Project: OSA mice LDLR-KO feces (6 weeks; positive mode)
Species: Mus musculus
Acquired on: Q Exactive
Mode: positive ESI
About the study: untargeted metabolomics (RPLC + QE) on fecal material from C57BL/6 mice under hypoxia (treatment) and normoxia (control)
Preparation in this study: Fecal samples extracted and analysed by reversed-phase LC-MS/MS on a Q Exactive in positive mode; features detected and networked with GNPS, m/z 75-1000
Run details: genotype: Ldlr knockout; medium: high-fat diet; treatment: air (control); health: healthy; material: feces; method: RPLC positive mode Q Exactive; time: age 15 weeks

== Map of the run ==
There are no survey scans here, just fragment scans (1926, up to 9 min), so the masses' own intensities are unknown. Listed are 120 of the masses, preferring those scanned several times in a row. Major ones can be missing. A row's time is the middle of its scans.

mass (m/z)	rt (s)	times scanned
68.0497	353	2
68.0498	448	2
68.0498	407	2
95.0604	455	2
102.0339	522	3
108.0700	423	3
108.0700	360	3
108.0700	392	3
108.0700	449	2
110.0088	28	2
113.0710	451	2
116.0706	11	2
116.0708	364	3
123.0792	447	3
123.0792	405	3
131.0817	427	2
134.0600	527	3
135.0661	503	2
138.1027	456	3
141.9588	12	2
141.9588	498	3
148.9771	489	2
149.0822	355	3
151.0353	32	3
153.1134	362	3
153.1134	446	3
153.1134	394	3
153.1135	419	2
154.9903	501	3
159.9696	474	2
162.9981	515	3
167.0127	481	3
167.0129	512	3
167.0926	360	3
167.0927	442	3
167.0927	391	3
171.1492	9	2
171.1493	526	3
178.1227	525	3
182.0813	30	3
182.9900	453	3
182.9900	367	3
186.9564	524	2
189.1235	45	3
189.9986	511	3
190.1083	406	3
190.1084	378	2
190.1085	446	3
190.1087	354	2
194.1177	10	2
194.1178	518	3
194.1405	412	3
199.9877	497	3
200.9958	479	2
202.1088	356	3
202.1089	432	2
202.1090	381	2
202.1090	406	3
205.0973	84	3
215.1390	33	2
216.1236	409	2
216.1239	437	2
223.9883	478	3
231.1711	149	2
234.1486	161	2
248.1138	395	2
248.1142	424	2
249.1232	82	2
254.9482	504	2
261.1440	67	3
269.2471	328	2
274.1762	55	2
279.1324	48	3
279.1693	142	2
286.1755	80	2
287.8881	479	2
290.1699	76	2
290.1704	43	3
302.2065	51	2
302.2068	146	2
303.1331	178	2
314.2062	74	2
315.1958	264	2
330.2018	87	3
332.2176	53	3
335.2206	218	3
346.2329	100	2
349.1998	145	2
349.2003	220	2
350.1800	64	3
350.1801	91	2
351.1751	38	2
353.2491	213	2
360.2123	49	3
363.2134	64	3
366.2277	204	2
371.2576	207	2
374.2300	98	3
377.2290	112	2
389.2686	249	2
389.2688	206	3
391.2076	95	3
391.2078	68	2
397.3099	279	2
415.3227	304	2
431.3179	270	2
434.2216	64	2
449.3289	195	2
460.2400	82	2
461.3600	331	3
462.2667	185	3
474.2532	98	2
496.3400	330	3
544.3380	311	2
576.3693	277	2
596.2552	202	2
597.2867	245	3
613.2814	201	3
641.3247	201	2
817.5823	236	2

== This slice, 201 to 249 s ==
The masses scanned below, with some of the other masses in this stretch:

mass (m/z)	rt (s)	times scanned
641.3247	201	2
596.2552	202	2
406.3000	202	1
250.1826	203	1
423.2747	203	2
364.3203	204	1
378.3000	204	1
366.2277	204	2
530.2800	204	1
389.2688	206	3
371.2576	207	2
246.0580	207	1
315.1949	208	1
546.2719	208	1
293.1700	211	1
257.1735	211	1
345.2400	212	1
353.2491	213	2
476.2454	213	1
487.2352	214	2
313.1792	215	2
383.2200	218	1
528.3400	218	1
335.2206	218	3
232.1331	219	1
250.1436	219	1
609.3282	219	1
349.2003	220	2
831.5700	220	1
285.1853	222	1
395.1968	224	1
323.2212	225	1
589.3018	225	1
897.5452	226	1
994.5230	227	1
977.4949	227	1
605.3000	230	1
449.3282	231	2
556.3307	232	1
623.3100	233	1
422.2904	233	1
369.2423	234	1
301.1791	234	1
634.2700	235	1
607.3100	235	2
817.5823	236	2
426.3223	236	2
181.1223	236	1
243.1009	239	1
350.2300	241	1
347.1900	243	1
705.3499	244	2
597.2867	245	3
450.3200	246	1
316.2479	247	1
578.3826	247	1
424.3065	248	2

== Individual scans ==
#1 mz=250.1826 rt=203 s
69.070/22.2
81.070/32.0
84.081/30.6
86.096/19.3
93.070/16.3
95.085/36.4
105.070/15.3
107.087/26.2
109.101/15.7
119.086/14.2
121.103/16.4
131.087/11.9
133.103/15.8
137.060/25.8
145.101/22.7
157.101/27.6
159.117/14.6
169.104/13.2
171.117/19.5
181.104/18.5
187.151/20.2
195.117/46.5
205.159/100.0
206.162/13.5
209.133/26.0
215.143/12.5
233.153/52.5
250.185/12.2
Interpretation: Low-mass fragments fit 86.096 C5H12N+. Often a marker: 86.096 (leucine or isoleucine immonium); isomers are possible.

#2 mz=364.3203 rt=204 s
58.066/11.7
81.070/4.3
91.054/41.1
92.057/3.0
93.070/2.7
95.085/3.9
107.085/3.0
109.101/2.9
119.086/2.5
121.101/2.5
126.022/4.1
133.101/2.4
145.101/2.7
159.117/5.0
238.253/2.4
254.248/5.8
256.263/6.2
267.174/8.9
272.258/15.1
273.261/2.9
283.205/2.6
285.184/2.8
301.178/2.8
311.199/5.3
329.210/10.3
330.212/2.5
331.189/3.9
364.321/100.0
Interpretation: The ion is C23H42NO2+.
Chance of each structure for C23H42NO2 [M]+:
  benzoxonium chloride, CCCCCCCCCCCC[N+](CCO)(CCO)Cc1ccccc1 6%
  C[N+](C)(CCCCCCCCCCCCC(O)CO)Cc1ccccc1 (in silico) 6%
  not listed 88%
Peaks:
  58.066 = C3H8N+
  81.070 = C6H9+
  91.054 = C7H7+
  93.070 = C7H9+
  95.085 = C7H11+
  107.085 = C8H11+
  109.101 = C8H13+
  119.086 = C9H11+
  121.101 = C9H13+
  133.101 = C10H13+
  145.101 = C11H13+
  159.117 = C12H15+
  238.253 = C16H32N+
  254.248 = C16H32NO+
  256.263 = C16H34NO+
  272.258 = C16H34NO2+ (loss of C7H8)
  364.321 = C23H42NO2+ precursor

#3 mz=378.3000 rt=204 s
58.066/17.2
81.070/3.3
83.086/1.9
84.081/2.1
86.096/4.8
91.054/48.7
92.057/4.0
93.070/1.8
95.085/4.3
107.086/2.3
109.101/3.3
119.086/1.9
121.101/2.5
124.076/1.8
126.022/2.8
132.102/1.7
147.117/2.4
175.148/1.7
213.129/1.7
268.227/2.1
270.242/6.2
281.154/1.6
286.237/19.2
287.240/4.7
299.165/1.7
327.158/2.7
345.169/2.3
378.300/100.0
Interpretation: The ion is C23H40NO3+.
Peaks:
  58.066 = C3H8N+
  81.070 = C6H9+
  84.081 = C5H10N+
  86.096 = C5H12N+
  91.054 = C7H7+
  95.085 = C7H11+
  107.086 = C8H11+
  109.101 = C8H13+
  121.101 = C9H13+
  147.117 = C11H15+
  268.227 = C16H30NO2+
  270.242 = C16H32NO2+
  286.237 = C16H32NO3+ (loss of C7H8)
  378.300 = C23H40NO3+ precursor

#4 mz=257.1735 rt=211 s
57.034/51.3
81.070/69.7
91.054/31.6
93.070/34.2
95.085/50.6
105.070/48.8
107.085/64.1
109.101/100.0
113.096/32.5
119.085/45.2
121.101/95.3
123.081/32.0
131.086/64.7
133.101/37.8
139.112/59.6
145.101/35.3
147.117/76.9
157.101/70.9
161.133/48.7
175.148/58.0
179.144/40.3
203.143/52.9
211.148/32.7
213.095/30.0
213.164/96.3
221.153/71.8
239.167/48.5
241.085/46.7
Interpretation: Losses from the precursor: 2 H2O to 221.153, 3 H2O to 203.143. Low-mass fragments fit 139.112 C9H15O+, 121.101 C9H13+, 109.101 C8H13+, 107.085 C8H11+, 95.085 C7H11+, 93.070 C7H9+, 81.070 C6H9+, 57.034 C3H5O+.

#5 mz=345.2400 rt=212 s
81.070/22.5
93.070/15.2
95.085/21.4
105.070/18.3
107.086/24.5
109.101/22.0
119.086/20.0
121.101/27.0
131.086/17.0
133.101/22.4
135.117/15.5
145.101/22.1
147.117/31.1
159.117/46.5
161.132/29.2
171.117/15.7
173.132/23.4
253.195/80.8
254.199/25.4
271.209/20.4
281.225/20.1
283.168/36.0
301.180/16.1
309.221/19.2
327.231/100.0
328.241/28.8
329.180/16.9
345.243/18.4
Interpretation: The ion is C22H33O3+.
Chance of each structure:
  Dinorhyocholic acid, CC(C(=O)O)C1CCC2C3C(O)C(O)C4CC(O)CCC4(C)C3CCC12C as [M+H-2H2O]+ 17%
  CC1C(=O)OC2CC3C4CCC5CC6OC6CC5(C)C4CCC3(C)C21 as [M+H]+ 9%
  CC1C(=O)OC2CC3C4CCC5CC(O)C(O)CC5(C)C4CCC3(C)C21 as [M+H-H2O]+ 7%
  CC(C(=O)O)C1CCC2C3CC(=O)C45CC4CCC5(C)C3CCC12C as [M+H]+ 4%
  CC1C(=O)OC2CC3C4CCC5CC(=O)CCC5(C)C4CCC3(C)C21 as [M+H]+ 4%
  not listed 59%
Peaks:
  81.070 = C6H9+
  93.070 = C7H9+
  95.085 = C7H11+
  105.070 = C8H9+
  107.086 = C8H11+
  109.101 = C8H13+
  119.086 = C9H11+
  121.101 = C9H13+
  131.086 = C10H11+
  133.101 = C10H13+
  135.117 = C10H15+
  145.101 = C11H13+
  147.117 = C11H15+
  159.117 = C12H15+
  161.132 = C12H17+
  171.117 = C13H15+
  173.132 = C13H17+
  253.195 = C19H25+ (loss of C3H8O3)
  281.225 = C21H29+ (loss of CH2O2 + H2O)
  283.168 = C19H23O2+
  301.180 = C19H25O3+ (loss of C3H8)
  309.221 = C22H29O+ (loss of 2 H2O)
  327.231 = C22H31O2+ (loss of H2O)
  328.241 = C22H32O2+•
  345.243 = C22H33O3+ precursor

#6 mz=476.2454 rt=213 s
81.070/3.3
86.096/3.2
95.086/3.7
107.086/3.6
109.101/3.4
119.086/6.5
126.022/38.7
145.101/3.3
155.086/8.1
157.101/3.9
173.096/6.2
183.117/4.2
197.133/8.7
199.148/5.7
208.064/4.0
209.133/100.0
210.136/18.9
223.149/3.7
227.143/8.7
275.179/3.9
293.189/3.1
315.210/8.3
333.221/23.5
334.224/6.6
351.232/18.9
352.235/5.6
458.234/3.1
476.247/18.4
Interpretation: The ion is C26H38NO5S+. Class: Steroids and steroid derivatives.
Peaks:
  119.086 = C9H11+
  126.022 = C2H8NO3S+
  155.086 = C12H11+
  173.096 = C12H13O+
  183.117 = C14H15+
  197.133 = C15H17+
  199.148 = C15H19+
  208.064 = C7H14NO4S+
  209.133 = C16H17+
  227.143 = C16H19O+
  315.210 = C24H27+
  333.221 = C24H29O+
  351.232 = C24H31O2+
  476.247 = C26H38NO5S+ precursor

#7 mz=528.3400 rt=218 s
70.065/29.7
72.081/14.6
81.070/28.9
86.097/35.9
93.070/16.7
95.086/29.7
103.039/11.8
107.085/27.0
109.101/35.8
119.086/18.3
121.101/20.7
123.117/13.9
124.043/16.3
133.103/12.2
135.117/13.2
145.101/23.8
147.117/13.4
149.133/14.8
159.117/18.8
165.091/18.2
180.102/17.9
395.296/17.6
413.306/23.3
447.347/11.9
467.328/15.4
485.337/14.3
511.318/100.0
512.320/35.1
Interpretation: Losses from the precursor: HNCO to 485.337. Low-mass fragments fit 159.117 C12H15+, 149.133 C11H17+, 147.117 C11H15+, 145.101 C11H13+, 135.117 C10H15+, 123.117 C9H15+, 121.101 C9H13+, 119.086 C9H11+, 109.101 C8H13+, 107.085 C8H11+, 103.039 C4H7O3+, 95.086 C7H11+, 93.070 C7H9+, 86.097 C5H12N+, 81.070 C6H9+, 72.081 C4H10N+, 70.065 C4H8N+. Often a marker: 86.097 (leucine or isoleucine immonium), 70.065 (proline immonium); isomers are possible.

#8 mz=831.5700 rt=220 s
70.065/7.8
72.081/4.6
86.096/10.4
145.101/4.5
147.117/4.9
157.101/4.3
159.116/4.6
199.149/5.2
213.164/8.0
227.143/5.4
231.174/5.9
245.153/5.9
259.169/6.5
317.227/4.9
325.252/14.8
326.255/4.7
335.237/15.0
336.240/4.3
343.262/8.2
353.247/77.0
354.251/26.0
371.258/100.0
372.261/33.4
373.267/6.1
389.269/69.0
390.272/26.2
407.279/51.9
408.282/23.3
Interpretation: Low-mass fragments fit 86.096 C5H12N+, 70.065 C4H8N+.

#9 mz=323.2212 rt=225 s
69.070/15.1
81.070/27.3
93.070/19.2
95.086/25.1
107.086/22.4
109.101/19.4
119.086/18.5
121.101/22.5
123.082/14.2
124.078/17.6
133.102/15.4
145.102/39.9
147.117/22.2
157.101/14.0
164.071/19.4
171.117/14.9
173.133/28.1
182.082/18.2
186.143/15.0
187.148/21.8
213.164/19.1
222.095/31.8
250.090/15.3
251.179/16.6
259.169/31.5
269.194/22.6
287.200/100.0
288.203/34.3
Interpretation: The ion is C19H31O4+.
Peaks:
  69.070 = C5H9+
  81.070 = C6H9+
  93.070 = C7H9+
  95.086 = C7H11+
  107.086 = C8H11+
  109.101 = C8H13+
  119.086 = C9H11+
  121.101 = C9H13+
  133.102 = C10H13+
  145.102 = C11H13+
  147.117 = C11H15+
  157.101 = C12H13+
  171.117 = C13H15+
  173.133 = C13H17+
  187.148 = C14H19+
  213.164 = C16H21+
  251.179 = C19H23+
  259.169 = C17H23O2+
  287.200 = C19H27O2+ (loss of 2 H2O)

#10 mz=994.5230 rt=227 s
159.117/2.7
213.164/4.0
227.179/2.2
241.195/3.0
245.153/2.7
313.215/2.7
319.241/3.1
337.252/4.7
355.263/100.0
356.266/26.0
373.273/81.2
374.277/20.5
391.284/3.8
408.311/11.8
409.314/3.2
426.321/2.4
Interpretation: The ion is C48H84NO16S2+. Another ion of the same compound would help confirm this.
Peaks:
  337.252 = C24H33O+
  355.263 = C24H35O2+
  373.273 = C24H37O3+
  408.311 = C24H42NO4+

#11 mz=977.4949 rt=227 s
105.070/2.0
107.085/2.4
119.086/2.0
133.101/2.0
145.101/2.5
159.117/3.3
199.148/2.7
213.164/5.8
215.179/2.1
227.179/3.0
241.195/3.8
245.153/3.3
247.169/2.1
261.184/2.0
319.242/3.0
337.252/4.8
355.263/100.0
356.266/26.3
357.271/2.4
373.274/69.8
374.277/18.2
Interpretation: The ion is C48H81O16S2+. Class: Steroids and steroid derivatives.
Chance of each structure for C24H40O8S [2M+H]+:
  Cholic acid 3-sulfate, CC(CCC(=O)O)C1CCC2C3C(O)CC4CC(OS(=O)(=O)O)CCC4(C)C3CC(O)C12C 13%
  not listed 87%
Peaks:
  213.164 = C16H21+
  337.252 = C24H33O+
  355.263 = C24H35O2+
  373.274 = C24H37O3+

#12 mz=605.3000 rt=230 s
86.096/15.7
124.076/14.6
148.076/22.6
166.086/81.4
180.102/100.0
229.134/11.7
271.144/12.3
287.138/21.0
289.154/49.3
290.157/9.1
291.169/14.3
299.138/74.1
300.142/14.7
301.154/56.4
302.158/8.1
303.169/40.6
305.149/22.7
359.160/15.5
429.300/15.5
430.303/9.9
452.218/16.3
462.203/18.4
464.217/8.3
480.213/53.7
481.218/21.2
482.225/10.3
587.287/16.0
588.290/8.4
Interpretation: Likely formula C33H40N4O7 ([M+H]+, ion C33H41N4O7+). Class: Tetrapyrroles and derivatives.
Peaks:
  86.096 = C5H12N+
  124.076 = C7H10NO+
  148.076 = C9H10NO+
  166.086 = C9H12NO2+
  180.102 = C10H14NO2+
  229.134 = C14H17N2O+
  271.144 = C16H19N2O2+
  287.138 = C16H19N2O3+
  289.154 = C16H21N2O3+
  291.169 = C16H23N2O3+
  299.138 = C17H19N2O3+
  301.154 = C17H21N2O3+
  303.169 = C17H23N2O3+
  305.149 = C16H21N2O4+
  359.160 = C19H23N2O5+
  452.218 = C25H30N3O5+
  462.203 = C26H28N3O5+
  464.217 = C26H30N3O5+
  480.213 = C26H30N3O6+
  587.287 = C33H39N4O6+ (loss of H2O)

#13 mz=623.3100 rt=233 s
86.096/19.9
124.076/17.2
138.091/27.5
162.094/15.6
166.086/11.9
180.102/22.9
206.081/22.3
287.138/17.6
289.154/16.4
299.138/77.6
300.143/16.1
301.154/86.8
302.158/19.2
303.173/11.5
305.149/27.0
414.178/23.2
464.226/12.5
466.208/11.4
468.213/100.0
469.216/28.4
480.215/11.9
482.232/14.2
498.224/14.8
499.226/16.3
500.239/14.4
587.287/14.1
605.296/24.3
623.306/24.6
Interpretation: Likely formula C33H42N4O8 ([M+H]+, ion C33H43N4O8+). Class: Tetrapyrroles and derivatives.
Peaks:
  86.096 = C5H12N+
  124.076 = C7H10NO+
  138.091 = C8H12NO+
  166.086 = C9H12NO2+
  180.102 = C10H14NO2+
  206.081 = C11H12NO3+
  287.138 = C16H19N2O3+
  289.154 = C16H21N2O3+
  299.138 = C17H19N2O3+
  301.154 = C17H21N2O3+
  305.149 = C16H21N2O4+
  414.178 = C22H26N2O6+•
  464.226 = C24H34NO8+
  468.213 = C25H30N3O6+
  482.232 = C31H32NO4+
  498.224 = C26H32N3O7+
  499.226 = C30H31N2O5+
  500.239 = C26H34N3O7+
  587.287 = C33H39N4O6+ (loss of 2 H2O)
  605.296 = C33H41N4O7+ (loss of H2O)
  623.306 = C33H43N4O8+ precursor

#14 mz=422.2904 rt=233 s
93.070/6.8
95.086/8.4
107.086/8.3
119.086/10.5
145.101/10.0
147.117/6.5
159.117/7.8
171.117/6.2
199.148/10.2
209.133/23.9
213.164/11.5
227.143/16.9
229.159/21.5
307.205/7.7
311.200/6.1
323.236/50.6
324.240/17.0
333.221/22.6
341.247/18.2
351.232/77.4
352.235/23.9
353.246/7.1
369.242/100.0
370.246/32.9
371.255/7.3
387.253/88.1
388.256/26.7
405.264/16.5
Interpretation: Tentatively 3a-7,12-diketo-cholanic-acid, CC(CCC(=O)O)C1CCC2C3C(=O)CC4CC(O)CCC4(C)C3CC(=O)C12C or a related isomer (C24H36O5, [M+NH4]+). Class: Steroids and steroid derivatives.
Chance of each structure for C24H36O5 [M+NH4]+:
  3a-7,12-diketo-cholanic-acid, CC(CCC(=O)O)C1CCC2C3C(=O)CC4CC(O)CCC4(C)C3CC(=O)C12C 34%
  3alpha-Hydroxy-1,7-dioxo-5beta-cholan-24-oic Acid, CC(CCC(=O)O)C1CCC2C3C(=O)CC4CC(O)CC(=O)C4(C)C3CCC12C 5%
  CC(CCC(=O)O)C1CCC2C3CC(=O)C4CC(=O)CCC4(C)C3CC(O)C12C 3%
  not listed 58%
Peaks:
  93.070 = C7H9+
  95.086 = C7H11+
  107.086 = C8H11+
  119.086 = C9H11+
  145.101 = C11H13+
  147.117 = C11H15+
  159.117 = C12H15+
  171.117 = C13H15+
  199.148 = C15H19+
  209.133 = C16H17+
  213.164 = C16H21+
  227.143 = C16H19O+
  229.159 = C16H21O+
  307.205 = C22H27O+
  311.200 = C21H27O2+
  323.236 = C23H31O+
  333.221 = C24H29O+
  341.247 = C23H33O2+
  351.232 = C24H31O2+
  369.242 = C24H33O3+ (loss of 2 H2O + NH3)
  387.253 = C24H35O4+ (loss of H2O + NH3)
  405.264 = C24H37O5+ (loss of NH3)

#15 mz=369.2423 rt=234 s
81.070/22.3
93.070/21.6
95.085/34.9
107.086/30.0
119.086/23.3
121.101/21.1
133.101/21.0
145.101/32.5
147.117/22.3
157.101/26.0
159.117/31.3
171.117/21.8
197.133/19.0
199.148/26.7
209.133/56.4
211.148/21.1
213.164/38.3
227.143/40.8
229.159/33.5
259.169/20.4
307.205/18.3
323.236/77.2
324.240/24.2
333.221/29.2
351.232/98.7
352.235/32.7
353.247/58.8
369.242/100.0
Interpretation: Comes out with scan 14, and the two masses fit one molecule, C24H36O5, as [M+NH4]+ there and [M+H-2H2O]+ here. The ion is then C24H33O3+.
Peaks:
  93.070 = C7H9+
  95.085 = C7H11+
  107.086 = C8H11+
  119.086 = C9H11+
  121.101 = C9H13+
  133.101 = C10H13+
  145.101 = C11H13+
  147.117 = C11H15+
  157.101 = C12H13+
  159.117 = C12H15+
  171.117 = C13H15+
  197.133 = C15H17+
  199.148 = C15H19+
  209.133 = C16H17+
  211.148 = C16H19+
  213.164 = C16H21+
  227.143 = C16H19O+
  229.159 = C16H21O+
  259.169 = C17H23O2+
  323.236 = C23H31O+ (loss of CH2O2)
  333.221 = C24H29O+ (loss of 2 H2O)
  351.232 = C24H31O2+ (loss of H2O)
  369.242 = C24H33O3+ precursor

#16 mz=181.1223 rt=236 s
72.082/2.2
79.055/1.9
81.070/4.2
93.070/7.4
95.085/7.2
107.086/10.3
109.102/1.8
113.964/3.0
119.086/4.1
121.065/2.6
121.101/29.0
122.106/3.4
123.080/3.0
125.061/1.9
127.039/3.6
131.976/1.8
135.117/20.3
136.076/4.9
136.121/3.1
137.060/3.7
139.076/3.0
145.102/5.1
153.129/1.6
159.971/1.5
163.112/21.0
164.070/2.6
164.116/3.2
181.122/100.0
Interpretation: The ion is C11H17O2+. Class: Benzofurans.
Peaks:
  79.055 = C6H7+
  81.070 = C6H9+
  93.070 = C7H9+ (loss of C4H8O2)
  95.085 = C7H11+ (loss of C4H6O2)
  107.086 = C8H11+ (loss of C3H6O2)
  119.086 = C9H11+ (loss of C2H6O2)
  121.065 = C8H9O+ (loss of C3H8O)
  121.101 = C9H13+ (loss of C2H4O2)
  123.080 = C8H11O+ (loss of C3H6O)
  135.117 = C10H15+ (loss of CH2O2)
  137.060 = C8H9O2+ (loss of C3H8)
  139.076 = C8H11O2+ (loss of C3H6)
  145.102 = C11H13+ (loss of 2 H2O)
  163.112 = C11H15O+ (loss of H2O)
  181.122 = C11H17O2+ precursor

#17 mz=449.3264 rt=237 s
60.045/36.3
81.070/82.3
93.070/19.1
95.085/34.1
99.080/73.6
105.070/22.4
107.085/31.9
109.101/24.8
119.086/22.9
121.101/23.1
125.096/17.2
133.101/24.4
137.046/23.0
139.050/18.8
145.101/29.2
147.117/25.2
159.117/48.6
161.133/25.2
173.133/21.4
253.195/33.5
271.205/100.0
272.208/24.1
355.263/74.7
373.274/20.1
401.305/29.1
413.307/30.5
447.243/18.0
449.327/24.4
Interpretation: The ion is C27H45O5+. Class: Steroids and steroid derivatives.
Chance of each structure for C27H44O5 [M+H]+:
  CC1CCC2(OC1)OC1CC3C4CC(O)C5CC(O)CCC5(C)C4CCC3(C)C1C2(C)O 14%
  not listed 86%
Peaks:
  81.070 = C6H9+
  93.070 = C7H9+
  95.085 = C7H11+
  99.080 = C6H11O+
  105.070 = C8H9+
  107.085 = C8H11+
  109.101 = C8H13+
  119.086 = C9H11+
  121.101 = C9H13+
  125.096 = C8H13O+
  133.101 = C10H13+
  145.101 = C11H13+
  147.117 = C11H15+
  159.117 = C12H15+
  161.133 = C12H17+
  173.133 = C13H17+
  271.205 = C19H27O+
  355.263 = C24H35O2+
  373.274 = C24H37O3+ (loss of C3H8O2)
  401.305 = C26H41O3+ (loss of CH4O2)
  413.307 = C27H41O3+ (loss of 2 H2O)
  449.327 = C27H45O5+ precursor

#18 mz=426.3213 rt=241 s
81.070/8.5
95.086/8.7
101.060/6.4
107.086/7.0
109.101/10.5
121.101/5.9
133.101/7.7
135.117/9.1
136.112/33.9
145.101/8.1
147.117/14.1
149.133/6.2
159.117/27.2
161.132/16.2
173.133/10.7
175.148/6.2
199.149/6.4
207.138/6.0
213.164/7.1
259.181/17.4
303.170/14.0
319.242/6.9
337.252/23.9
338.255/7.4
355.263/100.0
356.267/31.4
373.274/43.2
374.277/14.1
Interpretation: The ion is C24H44NO5+. Class: Steroids and steroid derivatives.
Peaks:
  81.070 = C6H9+
  95.086 = C7H11+
  101.060 = C5H9O2+
  107.086 = C8H11+
  109.101 = C8H13+
  121.101 = C9H13+
  133.101 = C10H13+
  135.117 = C10H15+
  145.101 = C11H13+
  147.117 = C11H15+
  149.133 = C11H17+
  159.117 = C12H15+
  161.132 = C12H17+
  173.133 = C13H17+
  175.148 = C13H19+
  199.149 = C15H19+
  207.138 = C13H19O2+
  213.164 = C16H21+
  337.252 = C24H33O+
  355.263 = C24H35O2+
  373.274 = C24H37O3+ (loss of 2 H2O + NH3)

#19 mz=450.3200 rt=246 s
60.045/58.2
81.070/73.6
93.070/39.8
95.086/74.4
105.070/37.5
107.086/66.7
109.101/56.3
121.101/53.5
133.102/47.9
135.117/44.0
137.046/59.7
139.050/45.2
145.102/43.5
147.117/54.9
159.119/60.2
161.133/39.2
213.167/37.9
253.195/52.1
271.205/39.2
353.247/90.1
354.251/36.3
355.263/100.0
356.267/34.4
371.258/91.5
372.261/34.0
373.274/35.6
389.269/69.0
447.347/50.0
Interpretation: The ion is C26H44NO5+.
Peaks:
  60.045 = C2H6NO+
  81.070 = C6H9+
  93.070 = C7H9+
  95.086 = C7H11+
  105.070 = C8H9+
  107.086 = C8H11+
  109.101 = C8H13+
  121.101 = C9H13+
  133.102 = C10H13+
  135.117 = C10H15+
  145.102 = C11H13+
  147.117 = C11H15+
  161.133 = C12H17+
  271.205 = C19H27O+
  353.247 = C24H33O2+
  355.263 = C24H35O2+
  371.258 = C24H35O3+
  373.274 = C24H37O3+ (loss of C2H7NO2)
  389.269 = C24H37O4+ (loss of C2H7NO)

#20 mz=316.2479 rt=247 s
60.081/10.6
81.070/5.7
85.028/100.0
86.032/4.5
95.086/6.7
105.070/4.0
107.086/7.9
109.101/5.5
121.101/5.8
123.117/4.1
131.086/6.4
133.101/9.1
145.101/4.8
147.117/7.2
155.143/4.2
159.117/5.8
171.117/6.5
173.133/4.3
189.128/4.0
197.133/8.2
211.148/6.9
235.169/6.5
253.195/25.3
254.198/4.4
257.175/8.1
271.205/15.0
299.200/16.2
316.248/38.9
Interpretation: CAR 10:0, C17H33NO4, [M+H]+; acylcarnitine by its class-specific fragments. The spectrum gives chain length, not branching or attachment site.
Peaks:
  60.081 = C3H10N+
  81.070 = C6H9+
  85.028 = C4H5O2+
  95.086 = C7H11+
  105.070 = C8H9+
  107.086 = C8H11+
  109.101 = C8H13+
  121.101 = C9H13+
  123.117 = C9H15+
  131.086 = C10H11+
  133.101 = C10H13+
  145.101 = C11H13+
  147.117 = C11H15+
  155.143 = C10H19O+
  159.117 = C12H15+
  171.117 = C13H15+
  173.133 = C13H17+
  235.169 = C15H23O2+
  257.175 = C14H25O4+ (loss of C3H9N)
  316.248 = C17H34NO4+ precursor

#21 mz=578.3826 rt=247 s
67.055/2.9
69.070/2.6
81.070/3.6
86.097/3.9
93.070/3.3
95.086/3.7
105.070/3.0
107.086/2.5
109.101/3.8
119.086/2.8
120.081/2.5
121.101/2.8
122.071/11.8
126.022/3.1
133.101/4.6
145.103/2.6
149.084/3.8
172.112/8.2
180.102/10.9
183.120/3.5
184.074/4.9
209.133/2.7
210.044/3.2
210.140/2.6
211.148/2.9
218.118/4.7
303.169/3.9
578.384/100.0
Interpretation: Low-mass fragments fit 172.112 C12H14N+, 133.101 C10H13+, 121.101 C9H13+, 120.081 C8H10N+, 119.086 C9H11+, 109.101 C8H13+, 107.086 C8H11+, 105.070 C8H9+, 95.086 C7H11+, 93.070 C7H9+, 86.097 C5H12N+, 81.070 C6H9+, 69.070 C5H9+, 67.055 C5H7+. Often a marker: 120.081 (phenylalanine immonium); isomers are possible.

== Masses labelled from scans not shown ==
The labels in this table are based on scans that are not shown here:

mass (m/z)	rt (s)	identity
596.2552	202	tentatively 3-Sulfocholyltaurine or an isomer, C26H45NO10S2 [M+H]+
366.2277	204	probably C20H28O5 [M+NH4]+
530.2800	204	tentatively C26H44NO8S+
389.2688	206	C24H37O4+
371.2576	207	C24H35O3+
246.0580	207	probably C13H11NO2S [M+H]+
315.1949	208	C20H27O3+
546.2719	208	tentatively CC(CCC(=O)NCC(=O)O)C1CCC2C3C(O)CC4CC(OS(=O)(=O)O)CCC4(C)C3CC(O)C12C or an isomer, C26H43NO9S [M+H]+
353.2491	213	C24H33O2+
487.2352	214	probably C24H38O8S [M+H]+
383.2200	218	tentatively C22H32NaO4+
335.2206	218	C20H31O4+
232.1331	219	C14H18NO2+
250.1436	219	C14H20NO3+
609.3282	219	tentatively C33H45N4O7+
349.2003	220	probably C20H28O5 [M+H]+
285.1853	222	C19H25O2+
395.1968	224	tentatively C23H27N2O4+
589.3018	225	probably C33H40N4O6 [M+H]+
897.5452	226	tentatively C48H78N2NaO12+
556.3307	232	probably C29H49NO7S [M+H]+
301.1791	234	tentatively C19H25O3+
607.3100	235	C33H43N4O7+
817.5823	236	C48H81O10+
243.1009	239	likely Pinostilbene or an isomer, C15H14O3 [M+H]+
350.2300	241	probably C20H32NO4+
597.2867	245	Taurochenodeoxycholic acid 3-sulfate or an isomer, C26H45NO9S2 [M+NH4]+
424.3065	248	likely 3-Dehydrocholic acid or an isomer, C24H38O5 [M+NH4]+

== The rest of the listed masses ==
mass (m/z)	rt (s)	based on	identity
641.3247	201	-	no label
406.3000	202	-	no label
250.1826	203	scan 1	no label
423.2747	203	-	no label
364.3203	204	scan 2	C23H42NO2+
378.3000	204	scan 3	C23H40NO3+
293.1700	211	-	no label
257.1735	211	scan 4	no label
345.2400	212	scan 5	C22H33O3+
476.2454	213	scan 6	C26H38NO5S+
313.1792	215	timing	probably [M+H-2H2O]+ of the molecule that gives 349.2003 (C20H28O5)
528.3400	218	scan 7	no label
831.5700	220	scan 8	no label
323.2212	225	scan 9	C19H31O4+
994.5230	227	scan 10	probably C48H84NO16S2+
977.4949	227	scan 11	C48H81O16S2+
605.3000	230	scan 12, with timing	probably [M+H-H2O]+ of the molecule that gives 623.3100 (C33H42N4O8)
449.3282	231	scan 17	C27H45O5+
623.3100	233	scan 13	probably C33H42N4O8 [M+H]+
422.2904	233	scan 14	tentatively 3a-7,12-diketo-cholanic-acid or an isomer, C24H36O5 [M+NH4]+
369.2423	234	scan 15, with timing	probably [M+H-2H2O]+ of the molecule that gives 422.2904 (tentatively 3a-7,12-diketo-cholanic-acid or an isomer)
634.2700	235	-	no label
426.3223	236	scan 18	C24H44NO5+
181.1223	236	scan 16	C11H17O2+
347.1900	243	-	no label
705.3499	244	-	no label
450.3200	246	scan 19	C26H44NO5+
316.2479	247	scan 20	CAR 10:0, C17H33NO4 [M+H]+
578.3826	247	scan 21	no label

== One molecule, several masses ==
- At 220 s, 2 masses probably come from one molecule, C20H28O5: 349.2003 [M+H]+ and 313.1792 [M+H-2H2O]+.
- At 233 s, 2 masses probably come from one molecule, C33H42N4O8: 623.3100 [M+H]+ and 605.3000 [M+H-H2O]+.
- At 233 s, 2 masses probably come from one molecule, tentatively 3a-7,12-diketo-cholanic-acid or an isomer (C24H36O5): 422.2904 [M+NH4]+ and 369.2423 [M+H-2H2O]+.